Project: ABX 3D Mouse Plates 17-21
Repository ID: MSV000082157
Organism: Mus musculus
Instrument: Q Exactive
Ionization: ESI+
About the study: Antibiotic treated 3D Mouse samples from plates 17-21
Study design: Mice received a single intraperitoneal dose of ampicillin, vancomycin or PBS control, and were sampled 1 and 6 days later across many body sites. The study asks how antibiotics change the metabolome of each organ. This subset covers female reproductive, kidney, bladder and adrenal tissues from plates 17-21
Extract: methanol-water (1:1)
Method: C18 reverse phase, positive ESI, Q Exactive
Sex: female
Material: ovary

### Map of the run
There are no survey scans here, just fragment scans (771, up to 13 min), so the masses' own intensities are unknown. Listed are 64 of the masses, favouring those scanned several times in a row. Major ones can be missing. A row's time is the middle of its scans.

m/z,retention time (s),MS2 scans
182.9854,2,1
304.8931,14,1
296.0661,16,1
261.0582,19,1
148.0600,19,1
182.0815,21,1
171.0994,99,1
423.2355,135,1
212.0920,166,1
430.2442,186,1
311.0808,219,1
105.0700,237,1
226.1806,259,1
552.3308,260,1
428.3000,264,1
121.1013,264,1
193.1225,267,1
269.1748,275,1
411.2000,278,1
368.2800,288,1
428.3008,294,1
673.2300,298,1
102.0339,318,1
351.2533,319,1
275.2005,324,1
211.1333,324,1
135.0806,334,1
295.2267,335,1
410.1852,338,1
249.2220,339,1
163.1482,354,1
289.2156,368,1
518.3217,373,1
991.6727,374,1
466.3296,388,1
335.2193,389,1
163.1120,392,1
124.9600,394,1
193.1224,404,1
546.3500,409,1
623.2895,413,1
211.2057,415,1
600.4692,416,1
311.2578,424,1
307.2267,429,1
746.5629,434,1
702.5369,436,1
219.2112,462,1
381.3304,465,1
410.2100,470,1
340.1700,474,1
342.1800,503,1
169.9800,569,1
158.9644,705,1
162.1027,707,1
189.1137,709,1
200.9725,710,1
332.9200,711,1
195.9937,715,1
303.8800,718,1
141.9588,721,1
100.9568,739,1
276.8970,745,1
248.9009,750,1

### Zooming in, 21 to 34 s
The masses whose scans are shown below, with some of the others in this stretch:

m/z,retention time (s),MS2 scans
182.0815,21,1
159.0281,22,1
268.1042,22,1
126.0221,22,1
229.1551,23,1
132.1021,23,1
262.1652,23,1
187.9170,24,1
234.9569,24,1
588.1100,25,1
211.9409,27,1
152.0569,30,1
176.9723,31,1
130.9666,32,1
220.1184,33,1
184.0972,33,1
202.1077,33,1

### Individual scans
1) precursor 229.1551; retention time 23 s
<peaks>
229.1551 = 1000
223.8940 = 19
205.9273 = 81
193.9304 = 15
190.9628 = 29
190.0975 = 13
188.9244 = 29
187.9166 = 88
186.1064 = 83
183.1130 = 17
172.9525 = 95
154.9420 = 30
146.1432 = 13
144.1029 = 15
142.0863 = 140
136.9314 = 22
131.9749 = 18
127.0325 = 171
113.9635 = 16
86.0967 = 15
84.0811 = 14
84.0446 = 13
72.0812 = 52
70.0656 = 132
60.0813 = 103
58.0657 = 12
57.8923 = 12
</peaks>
The ion is C11H21N2O3+. A better scan would help confirm this.

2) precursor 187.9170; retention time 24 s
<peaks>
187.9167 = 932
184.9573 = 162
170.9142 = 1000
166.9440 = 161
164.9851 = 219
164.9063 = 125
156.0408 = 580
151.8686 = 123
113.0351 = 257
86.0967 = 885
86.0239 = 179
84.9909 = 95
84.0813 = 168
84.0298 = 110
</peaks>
No formula scored well. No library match.

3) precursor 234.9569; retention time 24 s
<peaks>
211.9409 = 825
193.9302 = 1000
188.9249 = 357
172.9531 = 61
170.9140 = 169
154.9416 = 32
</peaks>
Likely inorganic or metal-containing ion.

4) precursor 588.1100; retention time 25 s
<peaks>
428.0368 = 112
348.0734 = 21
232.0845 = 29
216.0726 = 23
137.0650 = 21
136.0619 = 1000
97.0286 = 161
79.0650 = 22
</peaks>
Likely CCOC1OC(COP(=O)(O)OP(=O)(O)OCC2OC(n3cnc4c(N)ncnc43)C(O)C2O)C(O)C1O or a close isomer (C17H27N5O14P2, [M+H]+).
Peak assignments:
  97.0286 C5H5O2+
  136.0619 C5H6N5+

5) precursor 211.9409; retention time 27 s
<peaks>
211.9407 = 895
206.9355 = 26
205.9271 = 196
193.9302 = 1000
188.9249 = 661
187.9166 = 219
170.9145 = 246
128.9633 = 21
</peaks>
Likely inorganic or metal-containing ion.

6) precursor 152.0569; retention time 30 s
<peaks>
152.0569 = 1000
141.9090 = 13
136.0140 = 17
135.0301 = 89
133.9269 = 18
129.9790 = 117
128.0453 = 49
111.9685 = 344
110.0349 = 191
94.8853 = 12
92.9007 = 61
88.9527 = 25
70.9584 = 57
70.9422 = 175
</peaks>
The ion is C5H6N5O+.

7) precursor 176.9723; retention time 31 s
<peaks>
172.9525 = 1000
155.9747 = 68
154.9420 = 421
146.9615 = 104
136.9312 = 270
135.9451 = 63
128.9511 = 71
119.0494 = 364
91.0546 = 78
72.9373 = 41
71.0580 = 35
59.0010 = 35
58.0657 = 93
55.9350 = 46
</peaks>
Likely inorganic or metal-containing ion.

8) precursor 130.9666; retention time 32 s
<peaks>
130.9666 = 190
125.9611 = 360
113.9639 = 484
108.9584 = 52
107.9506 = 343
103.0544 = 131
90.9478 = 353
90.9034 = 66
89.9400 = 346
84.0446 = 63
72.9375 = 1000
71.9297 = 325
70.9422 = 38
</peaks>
Likely inorganic or metal-containing ion.

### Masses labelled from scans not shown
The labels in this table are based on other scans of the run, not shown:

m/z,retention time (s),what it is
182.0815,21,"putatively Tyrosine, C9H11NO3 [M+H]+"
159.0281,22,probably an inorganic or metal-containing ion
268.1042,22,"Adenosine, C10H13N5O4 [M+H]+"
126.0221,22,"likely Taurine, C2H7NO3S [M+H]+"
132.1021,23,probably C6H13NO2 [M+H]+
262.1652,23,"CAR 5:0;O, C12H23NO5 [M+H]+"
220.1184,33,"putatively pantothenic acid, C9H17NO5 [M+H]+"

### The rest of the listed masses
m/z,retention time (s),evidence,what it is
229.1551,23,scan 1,probably C11H21N2O3+
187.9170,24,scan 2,unknown
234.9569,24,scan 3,probably an inorganic or metal-containing ion
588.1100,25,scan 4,"likely CCOC1OC(COP(=O)(O)OP(=O)(O)OCC2OC(n3cnc4c(N)ncnc43)C(O)C2O)C(O)C1O or an isomer, C17H27N5O14P2 [M+H]+"
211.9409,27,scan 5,probably an inorganic or metal-containing ion
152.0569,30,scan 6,probably C5H6N5O+
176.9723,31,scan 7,probably an inorganic or metal-containing ion
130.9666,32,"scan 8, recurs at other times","probably an inorganic or metal-containing ion (perhaps background, or a peak's tail)"
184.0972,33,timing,probably [M+H-2H2O]+ of the molecule that gives 220.1184 (putatively pantothenic acid)
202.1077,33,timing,probably [M+H-H2O]+ of the molecule that gives 220.1184 (putatively pantothenic acid)

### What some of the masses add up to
- At 33 s, 3 masses probably come from one molecule, putatively pantothenic acid (C9H17NO5): 220.1184 [M+H]+, 202.1077 [M+H-H2O]+ and 184.0972 [M+H-2H2O]+.